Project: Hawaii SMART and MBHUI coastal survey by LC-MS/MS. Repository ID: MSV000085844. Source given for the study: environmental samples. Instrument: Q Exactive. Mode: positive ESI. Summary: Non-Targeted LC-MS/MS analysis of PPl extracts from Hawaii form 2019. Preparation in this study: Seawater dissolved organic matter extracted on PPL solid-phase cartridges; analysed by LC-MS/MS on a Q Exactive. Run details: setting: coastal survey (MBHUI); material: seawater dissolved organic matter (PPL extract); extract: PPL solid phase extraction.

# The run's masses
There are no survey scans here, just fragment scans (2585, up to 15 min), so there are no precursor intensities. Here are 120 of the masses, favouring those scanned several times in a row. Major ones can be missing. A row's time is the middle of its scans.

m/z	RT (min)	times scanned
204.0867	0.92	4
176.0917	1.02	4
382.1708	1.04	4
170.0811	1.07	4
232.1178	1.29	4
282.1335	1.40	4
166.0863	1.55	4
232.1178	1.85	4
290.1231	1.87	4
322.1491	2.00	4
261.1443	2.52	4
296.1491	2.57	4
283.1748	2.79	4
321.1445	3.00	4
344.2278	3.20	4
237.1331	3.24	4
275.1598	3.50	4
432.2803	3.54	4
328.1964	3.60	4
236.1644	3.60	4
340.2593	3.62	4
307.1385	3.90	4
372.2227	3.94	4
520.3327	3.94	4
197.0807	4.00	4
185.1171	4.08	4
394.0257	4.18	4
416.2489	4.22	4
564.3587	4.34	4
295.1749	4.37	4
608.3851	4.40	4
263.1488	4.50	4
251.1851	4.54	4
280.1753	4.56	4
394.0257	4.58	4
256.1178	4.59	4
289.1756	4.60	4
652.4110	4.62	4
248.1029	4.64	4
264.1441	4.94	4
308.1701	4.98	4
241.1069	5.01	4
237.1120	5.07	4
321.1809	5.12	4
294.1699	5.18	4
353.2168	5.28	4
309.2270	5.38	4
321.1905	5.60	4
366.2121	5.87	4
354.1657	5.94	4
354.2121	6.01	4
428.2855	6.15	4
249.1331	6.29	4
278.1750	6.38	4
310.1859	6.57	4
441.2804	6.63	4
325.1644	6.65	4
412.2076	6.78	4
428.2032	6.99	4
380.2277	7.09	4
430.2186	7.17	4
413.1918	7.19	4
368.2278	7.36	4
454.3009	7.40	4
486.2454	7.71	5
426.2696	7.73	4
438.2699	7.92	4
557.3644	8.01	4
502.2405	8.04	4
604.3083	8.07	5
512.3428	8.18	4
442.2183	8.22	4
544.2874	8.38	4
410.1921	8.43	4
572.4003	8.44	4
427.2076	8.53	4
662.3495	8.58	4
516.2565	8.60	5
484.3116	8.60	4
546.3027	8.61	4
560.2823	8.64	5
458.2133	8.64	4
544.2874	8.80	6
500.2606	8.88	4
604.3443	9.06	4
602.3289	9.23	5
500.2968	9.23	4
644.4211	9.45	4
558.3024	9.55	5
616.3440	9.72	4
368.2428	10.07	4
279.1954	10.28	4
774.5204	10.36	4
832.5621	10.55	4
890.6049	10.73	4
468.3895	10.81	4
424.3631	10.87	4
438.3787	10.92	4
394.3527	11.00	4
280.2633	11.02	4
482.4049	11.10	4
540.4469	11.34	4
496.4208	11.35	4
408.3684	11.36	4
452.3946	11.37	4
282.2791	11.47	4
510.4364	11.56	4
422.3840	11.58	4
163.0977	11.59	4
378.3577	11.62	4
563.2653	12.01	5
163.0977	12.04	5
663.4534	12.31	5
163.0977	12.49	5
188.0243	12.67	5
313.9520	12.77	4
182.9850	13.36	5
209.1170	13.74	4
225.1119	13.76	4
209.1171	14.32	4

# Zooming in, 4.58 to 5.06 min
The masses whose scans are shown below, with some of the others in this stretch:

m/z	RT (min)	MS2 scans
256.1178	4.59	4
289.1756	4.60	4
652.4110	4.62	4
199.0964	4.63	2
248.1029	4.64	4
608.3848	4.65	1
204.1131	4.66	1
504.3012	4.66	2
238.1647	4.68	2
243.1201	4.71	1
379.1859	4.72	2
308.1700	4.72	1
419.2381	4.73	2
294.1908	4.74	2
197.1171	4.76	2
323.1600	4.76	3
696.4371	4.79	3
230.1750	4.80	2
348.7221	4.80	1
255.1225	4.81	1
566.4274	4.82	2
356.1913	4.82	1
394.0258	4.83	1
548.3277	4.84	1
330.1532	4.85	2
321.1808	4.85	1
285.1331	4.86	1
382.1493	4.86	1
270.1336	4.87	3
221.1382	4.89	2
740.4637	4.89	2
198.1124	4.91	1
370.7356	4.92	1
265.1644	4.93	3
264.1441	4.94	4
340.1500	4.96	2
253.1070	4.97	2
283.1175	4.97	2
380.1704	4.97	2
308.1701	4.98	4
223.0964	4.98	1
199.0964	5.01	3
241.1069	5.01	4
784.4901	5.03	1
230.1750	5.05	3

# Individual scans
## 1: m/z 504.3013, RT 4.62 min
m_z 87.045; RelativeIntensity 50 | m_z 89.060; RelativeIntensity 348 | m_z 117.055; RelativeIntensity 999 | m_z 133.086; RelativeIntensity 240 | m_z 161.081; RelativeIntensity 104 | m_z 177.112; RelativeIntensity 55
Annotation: [M+NH4]+ of C21H42O12, probably COC(=O)COCCOCCOCCOCCOCCOCCOCCOCCOCCO. Estimated probability 0.79.
Peak assignments:
  87.045: C4H7O2+
  89.060: C4H9O2+ (piece *CCOCCO)
  117.055: C5H9O3+
  133.086: C6H13O3+ (piece *CCOCCOCCO)
  161.081: C7H13O4+
  177.112: C8H17O4+ (piece *CCOCCOCCOCCO)
Possible structures for C21H42O12 [M+NH4]+ (probability):
  COC(=O)COCCOCCOCCOCCOCCOCCOCCOCCOCCO (0.79)
  not listed (0.21)

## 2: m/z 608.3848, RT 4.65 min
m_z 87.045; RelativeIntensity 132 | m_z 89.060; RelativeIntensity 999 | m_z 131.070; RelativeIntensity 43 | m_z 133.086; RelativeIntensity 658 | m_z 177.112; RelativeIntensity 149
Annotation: C26H54O14, [M+NH4]+: HO-PEG13-OH or an isomer (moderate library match). OCCOCCOCCOCCOCCOCCOCCOCCOCCOCCOCCOCCOCCO.
Peak assignments:
  87.045: C4H7O2+
  89.060: C4H9O2+
  133.086: C6H13O3+
  177.112: C8H17O4+

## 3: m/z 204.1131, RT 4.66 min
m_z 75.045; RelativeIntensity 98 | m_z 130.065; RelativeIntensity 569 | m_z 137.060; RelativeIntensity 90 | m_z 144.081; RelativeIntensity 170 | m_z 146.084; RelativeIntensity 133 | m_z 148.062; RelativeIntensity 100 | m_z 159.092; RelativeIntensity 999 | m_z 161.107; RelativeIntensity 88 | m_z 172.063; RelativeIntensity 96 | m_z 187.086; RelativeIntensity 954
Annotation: C11H14N3O+; most likely C11H13N3O as [M+H]+. No structure assigned. Estimated probability 0.96.
Peak assignments:
  130.065: C9H8N+ (C2H6N2O lost)
  144.081: C10H10N+ (CH4N2O lost)
  146.084: C9H10N2+•
  159.092: C10H11N2+ (CH3NO lost)
  161.107: C10H13N2+ (HNCO lost)
  187.086: C11H11N2O+ (NH3 lost)
Possible structures for C11H13N3O [M+H]+ (probability):
  tryptophanamide, NC(=O)C(N)Cc1c[nH]c2ccccc12 (0.18)
  not listed (0.82)

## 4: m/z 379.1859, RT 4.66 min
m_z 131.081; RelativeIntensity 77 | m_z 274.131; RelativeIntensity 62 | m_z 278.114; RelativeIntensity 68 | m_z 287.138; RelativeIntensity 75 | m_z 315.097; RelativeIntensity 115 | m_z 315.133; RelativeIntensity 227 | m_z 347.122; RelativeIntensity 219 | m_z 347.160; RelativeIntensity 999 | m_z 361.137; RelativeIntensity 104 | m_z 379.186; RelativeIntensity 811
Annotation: C19H27N2O6+; most likely C19H26N2O6 as [M+H]+. No structure assigned.

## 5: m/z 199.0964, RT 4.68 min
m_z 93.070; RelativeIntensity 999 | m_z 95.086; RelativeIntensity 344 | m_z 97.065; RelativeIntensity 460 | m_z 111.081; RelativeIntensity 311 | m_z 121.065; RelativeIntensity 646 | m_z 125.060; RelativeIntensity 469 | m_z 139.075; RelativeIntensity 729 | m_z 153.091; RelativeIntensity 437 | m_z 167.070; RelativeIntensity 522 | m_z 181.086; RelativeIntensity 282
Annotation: C10H15O4+; most likely C10H14O4 as [M+H]+. No structure assigned. Estimated probability 0.85.
Peak assignments:
  93.070: C7H9+
  95.086: C7H11+
  97.065: C6H9O+
  111.081: C7H11O+ (C3H4O3 lost)
  121.065: C8H9O+ (C2H6O3 lost)
  125.060: C7H9O2+ (C3H6O2 lost)
  139.075: C8H11O2+ (C2H4O2 lost)
  153.091: C9H13O2+ (CH2O2 lost)
  167.070: C9H11O3+ (CH4O lost)
  181.086: C10H13O3+ (H2O lost)

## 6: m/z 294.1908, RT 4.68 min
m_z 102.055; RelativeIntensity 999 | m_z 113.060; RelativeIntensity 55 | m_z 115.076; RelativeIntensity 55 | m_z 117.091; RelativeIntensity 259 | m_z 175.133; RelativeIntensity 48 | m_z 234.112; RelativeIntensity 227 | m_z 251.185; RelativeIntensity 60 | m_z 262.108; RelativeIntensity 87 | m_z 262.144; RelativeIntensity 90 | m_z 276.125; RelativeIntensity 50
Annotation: Best ion formula, uncertain: C13H28NO6+. This ion alone may not settle the call. Estimated probability 0.78.
Peak assignments:
  102.055: C4H8NO2+
  113.060: C6H9O2+
  115.076: C6H11O2+
  117.091: C6H13O2+
  175.133: C9H19O3+
  251.185: C12H27O5+ (HNCO lost)

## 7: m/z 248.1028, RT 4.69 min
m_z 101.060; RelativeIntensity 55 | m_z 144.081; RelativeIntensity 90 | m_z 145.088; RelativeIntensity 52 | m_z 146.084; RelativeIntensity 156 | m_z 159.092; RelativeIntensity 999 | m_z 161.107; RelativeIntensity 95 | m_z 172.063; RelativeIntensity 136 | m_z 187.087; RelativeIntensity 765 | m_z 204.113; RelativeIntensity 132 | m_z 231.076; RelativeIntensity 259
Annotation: C12H14N3O3+; most likely C12H13N3O3 as [M+H]+. No structure assigned. Estimated probability 0.86.
Peak assignments:
  101.060: C5H9O2+
  144.081: C10H10N+
  146.084: C9H10N2+•
  159.092: C10H11N2+ (C2H3NO3 lost)
  161.107: C10H13N2+ (C2HNO3 lost)
  172.063: C10H8N2O+•
  187.087: C11H11N2O+ (CH3NO2 lost)
  204.113: C11H14N3O+ (CO2 lost)
  231.076: C12H11N2O3+ (NH3 lost)

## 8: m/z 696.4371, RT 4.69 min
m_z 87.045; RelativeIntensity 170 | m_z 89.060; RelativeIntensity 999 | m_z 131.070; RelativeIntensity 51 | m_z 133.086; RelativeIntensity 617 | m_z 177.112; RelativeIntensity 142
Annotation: [M+NH4]+ of C30H62O16, probably HO-PEG15-OH, OCCOCCOCCOCCOCCOCCOCCOCCOCCOCCOCCOCCOCCOCCOCCO. Estimated probability 0.89. Likely class: Organooxygen compounds.
Peak assignments:
  87.045: C4H7O2+
  89.060: C4H9O2+ (piece *CCOCCO)
  131.070: C6H11O3+
  133.086: C6H13O3+ (piece *CCOCCOCCO)
  177.112: C8H17O4+ (piece *CCOCCOCCOCCO)
Possible structures for C30H62O16 [M+NH4]+ (probability):
  HO-PEG15-OH, OCCOCCOCCOCCOCCOCCOCCOCCOCCOCCOCCOCCOCCOCCOCCO (0.89)
  not listed (0.11)

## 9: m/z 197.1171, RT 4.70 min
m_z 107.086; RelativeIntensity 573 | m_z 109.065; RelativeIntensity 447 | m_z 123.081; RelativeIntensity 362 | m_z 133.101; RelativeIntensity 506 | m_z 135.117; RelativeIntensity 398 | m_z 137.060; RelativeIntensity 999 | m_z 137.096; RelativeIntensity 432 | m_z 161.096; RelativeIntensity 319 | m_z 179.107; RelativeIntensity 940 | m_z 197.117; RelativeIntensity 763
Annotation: [M+H]+ of C11H16O3; best candidate, uncertain: Loliolide, CC1(C)CC(O)CC2(C)OC(=O)C=C12. Estimated probability 0.61.
Peak assignments:
  107.086: C8H11+ (C3H6O3 lost)
  109.065: C7H9O+ (C4H8O2 lost)
  123.081: C8H11O+ (C3H6O2 lost)
  133.101: C10H13+ (CH2O2 + H2O lost)
  135.117: C10H15+ (CH2O3 lost)
  137.060: C8H9O2+ (C3H8O lost)
  137.096: C9H13O+ (C2H4O2 lost)
  161.096: C11H13O+ (2 H2O lost)
  179.107: C11H15O2+ (H2O lost)
  197.117: precursor
Possible structures for C11H16O3 [M+H]+ (probability):
  Loliolide, CC1(C)CC(O)CC2(C)OC(=O)C=C12 (0.61)
  not listed (0.39)

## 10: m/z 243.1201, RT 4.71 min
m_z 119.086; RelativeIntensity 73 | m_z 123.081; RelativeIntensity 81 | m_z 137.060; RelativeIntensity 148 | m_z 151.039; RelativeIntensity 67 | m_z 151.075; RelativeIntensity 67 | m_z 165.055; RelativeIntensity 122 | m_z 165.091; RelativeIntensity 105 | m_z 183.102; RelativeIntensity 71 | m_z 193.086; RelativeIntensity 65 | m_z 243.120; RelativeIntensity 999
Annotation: C10H20NaO5+; most likely C10H20O5 as [M+Na]+. No structure assigned. This ion alone may not settle the call. Estimated probability 0.90.
Peak assignments:
  119.086: C9H11+
  123.081: C8H11O+
  137.060: C8H9O2+
  151.075: C9H11O2+
  165.091: C10H13O2+
  183.102: C10H15O3+
  243.120: precursor

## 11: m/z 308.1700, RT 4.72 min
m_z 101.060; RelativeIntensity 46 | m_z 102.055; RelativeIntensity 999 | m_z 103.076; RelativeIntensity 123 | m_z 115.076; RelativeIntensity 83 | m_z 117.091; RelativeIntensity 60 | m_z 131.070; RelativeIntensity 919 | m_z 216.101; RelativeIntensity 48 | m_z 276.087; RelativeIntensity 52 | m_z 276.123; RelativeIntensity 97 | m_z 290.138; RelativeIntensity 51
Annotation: Best ion formula, uncertain: C13H26NO7+. Estimated probability 0.56.
Peak assignments:
  101.060: C5H9O2+
  102.055: C4H8NO2+
  103.076: C5H11O2+
  115.076: C6H11O2+
  117.091: C6H13O2+
  131.070: C6H11O3+

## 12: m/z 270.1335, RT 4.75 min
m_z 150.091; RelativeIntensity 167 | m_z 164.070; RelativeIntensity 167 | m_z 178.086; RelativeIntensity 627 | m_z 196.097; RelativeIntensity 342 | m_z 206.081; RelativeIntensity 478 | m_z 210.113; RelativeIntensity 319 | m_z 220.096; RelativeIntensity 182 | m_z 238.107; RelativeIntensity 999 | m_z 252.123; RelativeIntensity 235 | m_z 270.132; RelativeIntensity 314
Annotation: Composition C13H20NO5+; not identified further. Estimated probability 1.00.
Peak assignments:
  150.091: C9H12NO+
  178.086: C10H12NO2+ (C3H8O3 lost)
  196.097: C10H14NO3+ (C3H6O2 lost)
  206.081: C11H12NO3+
  210.113: C11H16NO3+ (C2H4O2 lost)
  238.107: C12H16NO4+ (CH4O lost)
  270.132: precursor

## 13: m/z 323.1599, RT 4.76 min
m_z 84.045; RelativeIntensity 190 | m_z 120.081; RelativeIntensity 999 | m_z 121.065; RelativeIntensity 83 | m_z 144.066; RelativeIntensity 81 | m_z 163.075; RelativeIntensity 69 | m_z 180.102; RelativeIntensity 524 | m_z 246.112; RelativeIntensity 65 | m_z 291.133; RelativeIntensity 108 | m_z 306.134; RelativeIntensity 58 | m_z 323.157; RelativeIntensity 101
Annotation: C16H23N2O5+; most likely C16H22N2O5 as [M+H]+. No structure assigned. Estimated probability 0.97.
Peak assignments:
  84.045: C4H6NO+
  120.081: C8H10N+
  121.065: C8H9O+
  144.066: C6H10NO3+
  163.075: C10H11O2+
  180.102: C10H14NO2+
  246.112: C14H16NO3+ (C2H7NO2 lost)
  306.134: C16H20NO5+ (NH3 lost)
Possible structures for C16H22N2O5 [M+H]+ (probability):
  COC(=O)C(N)CCC(=O)NC(Cc1ccccc1)C(=O)OC (in silico) (0.19)
  not listed (0.81)

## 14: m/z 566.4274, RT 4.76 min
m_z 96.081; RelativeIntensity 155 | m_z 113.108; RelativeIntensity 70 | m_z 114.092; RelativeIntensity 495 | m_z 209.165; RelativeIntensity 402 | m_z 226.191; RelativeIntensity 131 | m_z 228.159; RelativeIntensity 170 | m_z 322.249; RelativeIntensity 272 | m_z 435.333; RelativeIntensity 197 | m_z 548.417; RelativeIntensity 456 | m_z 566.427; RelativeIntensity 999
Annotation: [M+H]+ of C30H55N5O5; best candidate, uncertain: O=C1CCCCCNC(=O)CCCCCNC(=O)CCCCCNC(=O)CCCCCNC(=O)CCCCCN1. Estimated probability 0.58.
Peak assignments:
  96.081: C6H10N+
  113.108: C6H13N2+
  114.092: C6H12NO+
  209.165: C12H21N2O+
  226.191: C12H24N3O+
  228.159: C12H22NO3+
  566.427: precursor
Possible structures for C30H55N5O5 [M+H]+ (probability):
  O=C1CCCCCNC(=O)CCCCCNC(=O)CCCCCNC(=O)CCCCCNC(=O)CCCCCN1 (0.58)
  not listed (0.42)

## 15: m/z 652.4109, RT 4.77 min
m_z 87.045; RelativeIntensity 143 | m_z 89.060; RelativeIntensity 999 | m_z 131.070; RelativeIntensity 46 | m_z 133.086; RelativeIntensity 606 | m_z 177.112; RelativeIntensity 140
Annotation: C28H58O15, [M+NH4]+: HO-PEG14-OH or an isomer (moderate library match). C(COCCOCCOCCOCCOCCOCCOCCOCCOCCO)OCCOCCOCCOCCO.
Peak assignments:
  87.045: C4H7O2+
  89.060: C4H9O2+
  131.070: C6H11O3+
  133.086: C6H13O3+
  177.112: C8H17O4+

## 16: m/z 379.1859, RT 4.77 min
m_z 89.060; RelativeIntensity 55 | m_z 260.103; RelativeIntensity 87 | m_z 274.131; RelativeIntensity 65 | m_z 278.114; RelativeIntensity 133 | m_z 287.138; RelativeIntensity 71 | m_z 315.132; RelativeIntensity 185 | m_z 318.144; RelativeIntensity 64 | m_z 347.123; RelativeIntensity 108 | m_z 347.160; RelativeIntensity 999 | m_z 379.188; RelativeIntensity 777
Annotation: C19H27N2O6+; most likely C19H26N2O6 as [M+H]+. No structure assigned.

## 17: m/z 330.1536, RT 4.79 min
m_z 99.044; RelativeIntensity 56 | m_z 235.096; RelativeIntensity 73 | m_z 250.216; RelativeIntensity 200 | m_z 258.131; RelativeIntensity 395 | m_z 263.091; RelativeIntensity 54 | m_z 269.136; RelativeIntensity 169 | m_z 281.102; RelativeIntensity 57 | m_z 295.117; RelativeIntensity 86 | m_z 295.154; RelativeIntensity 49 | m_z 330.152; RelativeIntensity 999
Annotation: Mass differences fit H2O + NH3 to 295.117. Fragments with one fitting formula: 99.044 C5H7O2+.

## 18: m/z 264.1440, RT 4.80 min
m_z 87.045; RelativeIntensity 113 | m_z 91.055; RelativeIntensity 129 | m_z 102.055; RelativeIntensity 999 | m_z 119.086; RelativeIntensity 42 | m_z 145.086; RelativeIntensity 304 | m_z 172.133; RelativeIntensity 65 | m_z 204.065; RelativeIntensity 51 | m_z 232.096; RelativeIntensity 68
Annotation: Fragments with one fitting formula: 102.055 C4H8NO2+, 91.055 C7H7+, 87.045 C4H7O2+.

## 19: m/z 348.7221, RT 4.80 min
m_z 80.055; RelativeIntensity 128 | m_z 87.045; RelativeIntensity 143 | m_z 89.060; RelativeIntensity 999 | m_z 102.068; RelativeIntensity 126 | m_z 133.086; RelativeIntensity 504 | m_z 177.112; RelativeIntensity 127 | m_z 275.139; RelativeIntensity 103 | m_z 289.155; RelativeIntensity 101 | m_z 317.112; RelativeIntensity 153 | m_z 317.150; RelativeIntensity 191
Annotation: Fragments with one fitting formula: 133.086 C6H13O3+, 89.060 C4H9O2+, 87.045 C4H7O2+.

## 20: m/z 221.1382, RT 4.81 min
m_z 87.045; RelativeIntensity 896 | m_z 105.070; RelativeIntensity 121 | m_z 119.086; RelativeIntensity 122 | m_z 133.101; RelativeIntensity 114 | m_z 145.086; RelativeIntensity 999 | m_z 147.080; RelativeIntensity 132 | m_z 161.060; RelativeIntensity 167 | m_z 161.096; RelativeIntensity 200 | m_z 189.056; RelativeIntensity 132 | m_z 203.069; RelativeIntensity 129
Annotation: C10H21O5+; most likely C10H20O5 as [M+H]+. No structure assigned. Estimated probability 0.95.
Peak assignments:
  87.045: C4H7O2+
  105.070: C8H9+
  119.086: C9H11+
  145.086: C7H13O3+ (C3H8O2 lost)

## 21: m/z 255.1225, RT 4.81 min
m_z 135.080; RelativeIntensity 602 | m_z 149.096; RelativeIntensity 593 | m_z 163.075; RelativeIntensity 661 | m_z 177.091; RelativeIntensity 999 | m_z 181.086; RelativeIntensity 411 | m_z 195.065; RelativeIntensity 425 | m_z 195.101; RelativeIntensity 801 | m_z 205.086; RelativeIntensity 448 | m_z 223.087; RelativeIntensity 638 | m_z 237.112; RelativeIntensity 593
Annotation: C13H19O5+; most likely C13H18O5 as [M+H]+. No structure assigned. Estimated probability 0.86.
Peak assignments:
  135.080: C9H11O+
  149.096: C10H13O+
  163.075: C10H11O2+ (C3H8O3 lost)
  177.091: C11H13O2+ (C2H6O3 lost)
  181.086: C10H13O3+ (C3H6O2 lost)
  195.065: C10H11O4+ (C3H8O lost)
  195.101: C11H15O3+ (C2H4O2 lost)
  205.086: C12H13O3+
  237.112: C13H17O4+ (H2O lost)

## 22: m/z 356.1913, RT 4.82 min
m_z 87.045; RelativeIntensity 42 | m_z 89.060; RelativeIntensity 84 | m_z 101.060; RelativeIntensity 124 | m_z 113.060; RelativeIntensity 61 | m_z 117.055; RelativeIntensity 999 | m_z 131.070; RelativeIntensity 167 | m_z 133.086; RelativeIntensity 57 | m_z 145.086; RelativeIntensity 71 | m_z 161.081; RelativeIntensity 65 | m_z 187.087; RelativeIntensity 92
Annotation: C14H30NO9+; most likely C14H26O9 as [M+NH4]+. No structure assigned. Estimated probability 0.87.
Peak assignments:
  87.045: C4H7O2+
  89.060: C4H9O2+
  101.060: C5H9O2+
  113.060: C6H9O2+
  117.055: C5H9O3+
  131.070: C6H11O3+
  133.086: C6H13O3+
  145.086: C7H13O3+
  161.081: C7H13O4+
Possible structures for C14H26O9 [M+NH4]+ (probability):
  COC(=O)COCCOCCOCCOCCOCC(=O)OC (0.11)
  O=C(O)CCOCCOCCOCCOCCOCCC(=O)O (0.08)
  not listed (0.81)

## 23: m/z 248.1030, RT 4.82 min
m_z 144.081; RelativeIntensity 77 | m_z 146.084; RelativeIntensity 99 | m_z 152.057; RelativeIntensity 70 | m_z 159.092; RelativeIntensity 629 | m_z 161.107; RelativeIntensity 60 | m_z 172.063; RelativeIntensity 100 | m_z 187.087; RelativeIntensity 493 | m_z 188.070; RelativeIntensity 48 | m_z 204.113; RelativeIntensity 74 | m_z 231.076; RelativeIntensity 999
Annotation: C12H14N3O3+; most likely C12H13N3O3 as [M+H]+. No structure assigned. Estimated probability 0.85.
Peak assignments:
  144.081: C10H10N+
  159.092: C10H11N2+ (C2H3NO3 lost)
  161.107: C10H13N2+ (C2HNO3 lost)
  187.087: C11H11N2O+ (CH3NO2 lost)
  204.113: C11H14N3O+ (CO2 lost)
  231.076: C12H11N2O3+ (NH3 lost)

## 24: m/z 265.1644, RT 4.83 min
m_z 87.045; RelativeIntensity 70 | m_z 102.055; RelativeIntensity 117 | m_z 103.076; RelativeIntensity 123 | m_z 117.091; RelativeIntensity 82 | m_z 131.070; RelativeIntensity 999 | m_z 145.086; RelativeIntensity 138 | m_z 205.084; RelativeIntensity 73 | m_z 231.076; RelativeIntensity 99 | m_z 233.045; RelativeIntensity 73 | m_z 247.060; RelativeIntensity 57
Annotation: C12H25O6+; most likely C12H24O6 as [M+H]+. No structure assigned. Estimated probability 0.90.
Peak assignments:
  87.045: C4H7O2+
  103.076: C5H11O2+
  117.091: C6H13O2+
  131.070: C6H11O3+
  145.086: C7H13O3+

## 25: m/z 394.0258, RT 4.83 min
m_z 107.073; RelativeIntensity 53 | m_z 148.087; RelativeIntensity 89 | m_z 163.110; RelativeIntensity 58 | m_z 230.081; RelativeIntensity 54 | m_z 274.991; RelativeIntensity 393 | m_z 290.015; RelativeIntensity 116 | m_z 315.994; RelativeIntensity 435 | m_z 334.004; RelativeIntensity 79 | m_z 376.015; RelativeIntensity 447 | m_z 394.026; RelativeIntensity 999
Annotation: Candidate ion formulas, none certain: C12H12NO14+, score 0.67. Assuming C12H12NO14+: peaks explained: 376.015 C12H10NO13+, 334.004 C10H8NO12+, 315.994 C10H6NO11+, 290.015 C9H8NO10+.

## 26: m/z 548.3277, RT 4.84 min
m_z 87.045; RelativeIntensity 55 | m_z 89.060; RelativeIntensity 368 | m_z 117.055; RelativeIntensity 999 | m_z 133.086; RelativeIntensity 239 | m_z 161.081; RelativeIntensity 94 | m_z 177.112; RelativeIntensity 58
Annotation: [M+NH4]+ of C23H46O13, probably COC(=O)COCCOCCOCCOCCOCCOCCOCCOCCOCCOCCO. Estimated probability 0.73. Likely class: Carboxylic acids and derivatives.
Peak assignments:
  87.045: C4H7O2+
  89.060: C4H9O2+ (piece *CCOCCO)
  117.055: C5H9O3+
  133.086: C6H13O3+ (piece *CCOCCOCCO)
  161.081: C7H13O4+
  177.112: C8H17O4+ (piece *CCOCCOCCOCCO)
Possible structures for C23H46O13 [M+NH4]+ (probability):
  COC(=O)COCCOCCOCCOCCOCCOCCOCCOCCOCCOCCO (0.73)
  O=C(O)CCOCCOCCOCCOCCOCCOCCOCCOCCOCCOCCO (0.04)
  not listed (0.23)

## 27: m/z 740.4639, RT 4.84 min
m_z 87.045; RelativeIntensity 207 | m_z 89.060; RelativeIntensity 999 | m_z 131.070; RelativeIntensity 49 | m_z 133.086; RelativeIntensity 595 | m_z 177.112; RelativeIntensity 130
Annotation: [M+NH4]+ of C32H66O17, probably HO-PEG16-OH, OCCOCCOCCOCCOCCOCCOCCOCCOCCOCCOCCOCCOCCOCCOCCOCCO. Estimated probability 0.84.
Peak assignments:
  87.045: C4H7O2+
  89.060: C4H9O2+ (piece *CCOCCO)
  131.070: C6H11O3+
  133.086: C6H13O3+ (piece *CCOCCOCCO)
  177.112: C8H17O4+ (piece *CCOCCOCCOCCO)
Possible structures for C32H66O17 [M+NH4]+ (probability):
  HO-PEG16-OH, OCCOCCOCCOCCOCCOCCOCCOCCOCCOCCOCCOCCOCCOCCOCCOCCO (0.84)
  not listed (0.16)

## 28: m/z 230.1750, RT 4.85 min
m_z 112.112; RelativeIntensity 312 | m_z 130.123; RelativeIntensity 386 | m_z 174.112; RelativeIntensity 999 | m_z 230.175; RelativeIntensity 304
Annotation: [M+H]+ of C12H23NO3, probably Icaridin, CCC(C)OC(=O)N1CCCCC1CCO. Estimated probability 0.81.
Peak assignments:
  112.112: C7H14N+
  130.123: C7H16NO+ (piece *N1CCCCC1CCO)
  174.112: C8H16NO3+ (piece *OC(=O)N1CCCCC1CCO)
  230.175: precursor
Possible structures for C12H23NO3 [M+H]+ (probability):
  Icaridin, CCC(C)OC(=O)N1CCCCC1CCO (0.81)
  not listed (0.19)

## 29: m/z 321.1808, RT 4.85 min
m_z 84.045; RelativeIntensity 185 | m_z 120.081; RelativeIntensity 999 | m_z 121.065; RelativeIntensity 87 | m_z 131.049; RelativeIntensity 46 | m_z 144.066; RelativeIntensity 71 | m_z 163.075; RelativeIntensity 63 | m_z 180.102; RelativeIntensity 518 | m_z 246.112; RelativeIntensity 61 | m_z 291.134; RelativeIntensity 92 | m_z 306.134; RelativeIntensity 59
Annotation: Best ion formula, uncertain: C17H25N2O4+. Estimated probability 0.58. Likely class: Carboxylic acids and derivatives.
Peak assignments:
  84.045: C4H6NO+
  120.081: C8H10N+
  121.065: C8H9O+
  131.049: C9H7O+
  144.066: C6H10NO3+
  163.075: C10H11O2+
  180.102: C10H14NO2+

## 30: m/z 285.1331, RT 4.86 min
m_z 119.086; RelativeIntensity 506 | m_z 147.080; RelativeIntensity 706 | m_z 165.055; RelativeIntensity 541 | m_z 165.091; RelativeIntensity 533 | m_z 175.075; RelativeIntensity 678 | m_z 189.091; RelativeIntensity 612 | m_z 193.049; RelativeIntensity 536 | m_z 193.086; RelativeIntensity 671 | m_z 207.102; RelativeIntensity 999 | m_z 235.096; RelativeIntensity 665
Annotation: Fragments with one fitting formula: 119.086 C9H11+.

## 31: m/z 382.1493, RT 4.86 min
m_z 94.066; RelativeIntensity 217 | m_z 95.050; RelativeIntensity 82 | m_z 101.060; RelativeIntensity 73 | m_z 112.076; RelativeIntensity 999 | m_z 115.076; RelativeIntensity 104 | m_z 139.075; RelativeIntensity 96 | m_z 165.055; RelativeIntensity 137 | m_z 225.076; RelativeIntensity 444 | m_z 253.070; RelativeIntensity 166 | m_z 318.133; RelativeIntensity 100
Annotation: Best ion formula, uncertain: C18H24NO8+. Estimated probability 0.62.
Peak assignments:
  94.066: C6H8N+
  95.050: C6H7O+
  101.060: C5H9O2+
  112.076: C6H10NO+
  115.076: C6H11O2+
  139.075: C8H11O2+
  165.055: C9H9O3+
  225.076: C11H13O5+

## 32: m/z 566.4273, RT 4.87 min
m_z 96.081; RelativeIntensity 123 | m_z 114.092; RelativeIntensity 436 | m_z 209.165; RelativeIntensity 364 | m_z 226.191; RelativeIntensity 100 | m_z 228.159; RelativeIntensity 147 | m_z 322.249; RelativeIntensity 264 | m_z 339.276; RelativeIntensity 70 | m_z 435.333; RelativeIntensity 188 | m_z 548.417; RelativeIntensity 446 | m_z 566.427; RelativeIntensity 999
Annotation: Best ion formula, uncertain: C30H56N5O5+. Estimated probability 0.87.
Peak assignments:
  96.081: C6H10N+
  114.092: C6H12NO+
  209.165: C12H21N2O+
  226.191: C12H24N3O+
  339.276: C18H35N4O2+
  566.427: precursor

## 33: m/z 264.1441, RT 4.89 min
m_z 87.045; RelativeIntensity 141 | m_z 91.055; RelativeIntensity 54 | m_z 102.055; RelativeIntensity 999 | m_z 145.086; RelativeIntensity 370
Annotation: Fragments with one fitting formula: 102.055 C4H8NO2+, 91.055 C7H7+, 87.045 C4H7O2+.

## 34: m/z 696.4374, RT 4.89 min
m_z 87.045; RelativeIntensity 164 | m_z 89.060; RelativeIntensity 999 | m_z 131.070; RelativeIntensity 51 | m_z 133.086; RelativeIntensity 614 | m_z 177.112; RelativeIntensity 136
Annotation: [M+NH4]+ of C30H62O16, probably HO-PEG15-OH, OCCOCCOCCOCCOCCOCCOCCOCCOCCOCCOCCOCCOCCOCCOCCO. Estimated probability 0.89. Likely class: Organooxygen compounds.
Peak assignments:
  87.045: C4H7O2+
  89.060: C4H9O2+ (piece *CCOCCO)
  131.070: C6H11O3+
  133.086: C6H13O3+ (piece *CCOCCOCCO)
  177.112: C8H17O4+ (piece *CCOCCOCCOCCO)
Possible structures for C30H62O16 [M+NH4]+ (probability):
  HO-PEG15-OH, OCCOCCOCCOCCOCCOCCOCCOCCOCCOCCOCCOCCOCCOCCOCCO (0.89)
  not listed (0.11)

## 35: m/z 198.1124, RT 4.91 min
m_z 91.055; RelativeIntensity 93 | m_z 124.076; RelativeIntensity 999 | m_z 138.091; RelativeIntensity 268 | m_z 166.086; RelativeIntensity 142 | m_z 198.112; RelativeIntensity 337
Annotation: C10H16NO3+; most likely C10H15NO3 as [M+H]+. No structure assigned. Estimated probability 0.73.
Peak assignments:
  91.055: C7H7+
  124.076: C7H10NO+ (C3H6O2 lost)
  138.091: C8H12NO+ (C2H4O2 lost)
  166.086: C9H12NO2+ (CH4O lost)
  198.112: precursor

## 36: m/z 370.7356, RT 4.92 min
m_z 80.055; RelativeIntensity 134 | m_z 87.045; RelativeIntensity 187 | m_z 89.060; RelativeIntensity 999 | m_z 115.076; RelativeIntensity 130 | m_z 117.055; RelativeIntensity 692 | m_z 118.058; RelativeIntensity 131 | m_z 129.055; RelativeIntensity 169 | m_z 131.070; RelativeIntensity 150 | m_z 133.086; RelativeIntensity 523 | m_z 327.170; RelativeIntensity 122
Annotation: Fragments with one fitting formula: 133.086 C6H13O3+, 131.070 C6H11O3+, 129.055 C6H9O3+, 117.055 C5H9O3+, 115.076 C6H11O2+, 89.060 C4H9O2+, 87.045 C4H7O2+.

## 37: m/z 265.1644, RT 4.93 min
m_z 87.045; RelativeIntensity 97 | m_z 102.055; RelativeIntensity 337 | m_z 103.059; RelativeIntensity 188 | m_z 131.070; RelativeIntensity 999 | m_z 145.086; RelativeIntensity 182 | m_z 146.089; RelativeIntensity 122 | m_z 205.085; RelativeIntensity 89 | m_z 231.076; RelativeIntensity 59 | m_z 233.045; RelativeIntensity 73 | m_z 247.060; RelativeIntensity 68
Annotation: C12H25O6+; most likely C12H24O6 as [M+H]+. No structure assigned. A better scan would help confirm this. Estimated probability 0.87.
Peak assignments:
  87.045: C4H7O2+
  131.070: C6H11O3+
  145.086: C7H13O3+
Possible structures for C12H24O6 [M+H]+ (probability):
  2-[2-(2-hydroxypropoxy)propoxy]propyl 2-hydroxypropanoate, CC(O)COC(C)COC(C)COC(=O)C(C)O (0.08)
  CC(O)COC(C)COC(C)COC(C)C(=O)O (in silico) (0.04)
  not listed (0.88)

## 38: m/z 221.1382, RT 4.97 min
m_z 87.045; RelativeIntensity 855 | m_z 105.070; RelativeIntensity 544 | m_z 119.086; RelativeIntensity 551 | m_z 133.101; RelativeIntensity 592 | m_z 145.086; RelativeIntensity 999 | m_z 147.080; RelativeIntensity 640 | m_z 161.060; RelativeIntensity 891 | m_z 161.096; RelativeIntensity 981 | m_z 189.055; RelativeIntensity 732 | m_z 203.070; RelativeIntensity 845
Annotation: C10H21O5+; most likely C10H20O5 as [M+H]+. No structure assigned.

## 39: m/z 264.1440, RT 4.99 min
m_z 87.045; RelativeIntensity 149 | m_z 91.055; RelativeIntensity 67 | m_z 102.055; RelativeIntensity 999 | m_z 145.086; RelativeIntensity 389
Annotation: Fragments with one fitting formula: 102.055 C4H8NO2+, 91.055 C7H7+, 87.045 C4H7O2+.

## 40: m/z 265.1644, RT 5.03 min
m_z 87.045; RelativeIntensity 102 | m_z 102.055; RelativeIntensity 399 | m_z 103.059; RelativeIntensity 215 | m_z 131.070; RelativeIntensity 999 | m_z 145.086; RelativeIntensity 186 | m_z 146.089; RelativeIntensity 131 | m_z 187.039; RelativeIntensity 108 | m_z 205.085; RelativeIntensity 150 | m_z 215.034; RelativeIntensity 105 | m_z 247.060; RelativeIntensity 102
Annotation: C12H25O6+; most likely C12H24O6 as [M+H]+. No structure assigned. A better scan would help confirm this. Estimated probability 0.87.
Peak assignments:
  87.045: C4H7O2+
  131.070: C6H11O3+
  145.086: C7H13O3+
Possible structures for C12H24O6 [M+H]+ (probability):
  2-[2-(2-hydroxypropoxy)propoxy]propyl 2-hydroxypropanoate, CC(O)COC(C)COC(C)COC(=O)C(C)O (0.08)
  CC(O)COC(C)COC(C)COC(C)C(=O)O (in silico) (0.04)
  not listed (0.88)

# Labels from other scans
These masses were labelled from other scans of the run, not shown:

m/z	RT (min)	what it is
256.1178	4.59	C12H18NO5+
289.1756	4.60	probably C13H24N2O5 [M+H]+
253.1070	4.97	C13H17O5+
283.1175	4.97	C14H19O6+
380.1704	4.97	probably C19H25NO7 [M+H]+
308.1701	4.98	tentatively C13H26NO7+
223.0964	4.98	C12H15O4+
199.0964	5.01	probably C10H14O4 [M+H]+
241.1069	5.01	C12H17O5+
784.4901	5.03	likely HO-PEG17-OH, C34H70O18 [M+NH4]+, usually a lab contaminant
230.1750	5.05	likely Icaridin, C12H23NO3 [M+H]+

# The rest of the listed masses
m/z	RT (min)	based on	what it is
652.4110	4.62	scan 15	tentatively HO-PEG14-OH or an isomer, C28H58O15 [M+NH4]+, usually a lab contaminant
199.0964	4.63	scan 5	probably C10H14O4 [M+H]+
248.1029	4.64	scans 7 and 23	probably C12H13N3O3 [M+H]+
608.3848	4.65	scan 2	tentatively HO-PEG13-OH or an isomer, C26H54O14 [M+NH4]+, usually a lab contaminant
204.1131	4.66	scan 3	probably C11H13N3O [M+H]+
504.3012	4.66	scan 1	likely COC(=O)COCCOCCOCCOCCOCCOCCOCCOCCOCCO, C21H42O12 [M+NH4]+, usually a lab contaminant
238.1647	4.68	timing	probably [M+NH4]+ of the molecule that gives 243.1201 (C10H20O5)
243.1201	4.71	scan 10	probably C10H20O5 [M+Na]+
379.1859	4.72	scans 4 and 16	probably C19H26N2O6 [M+H]+
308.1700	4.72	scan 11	tentatively C13H26NO7+
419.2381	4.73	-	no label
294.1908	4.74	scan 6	tentatively C13H28NO6+
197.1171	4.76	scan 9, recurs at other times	tentatively Loliolide, C11H16O3 [M+H]+ (perhaps background, or a peak's tail)
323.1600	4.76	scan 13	probably C16H22N2O5 [M+H]+
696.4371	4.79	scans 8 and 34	likely HO-PEG15-OH, C30H62O16 [M+NH4]+, usually a lab contaminant
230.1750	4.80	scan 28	likely Icaridin, C12H23NO3 [M+H]+
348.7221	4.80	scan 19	no label
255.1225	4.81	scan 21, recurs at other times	probably C13H18O5 [M+H]+ (perhaps background, or a peak's tail)
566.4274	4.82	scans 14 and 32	tentatively O=C1CCCCCNC(=O)CCCCCNC(=O)CCCCCNC(=O)CCCCCNC(=O)CCCCCN1, C30H55N5O5 [M+H]+, usually a lab contaminant
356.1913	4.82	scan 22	probably C14H26O9 [M+NH4]+
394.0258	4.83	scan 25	no label
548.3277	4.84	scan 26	likely COC(=O)COCCOCCOCCOCCOCCOCCOCCOCCOCCOCCO, C23H46O13 [M+NH4]+, usually a lab contaminant
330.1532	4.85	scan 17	no label
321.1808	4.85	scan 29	tentatively C17H25N2O4+
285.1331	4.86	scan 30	no label
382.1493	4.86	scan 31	tentatively C18H24NO8+
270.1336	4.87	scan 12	C13H20NO5+
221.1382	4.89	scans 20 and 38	probably C10H20O5 [M+H]+
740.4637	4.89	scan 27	likely HO-PEG16-OH, C32H66O17 [M+NH4]+, usually a lab contaminant
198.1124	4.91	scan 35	probably C10H15NO3 [M+H]+
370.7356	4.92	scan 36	no label
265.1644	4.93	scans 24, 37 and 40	probably C12H24O6 [M+H]+
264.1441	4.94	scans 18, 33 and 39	no label
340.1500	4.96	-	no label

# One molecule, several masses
- At 4.71 min, 2 masses probably come from one molecule, C10H20O5: 243.1201 [M+Na]+ and 238.1647 [M+NH4]+.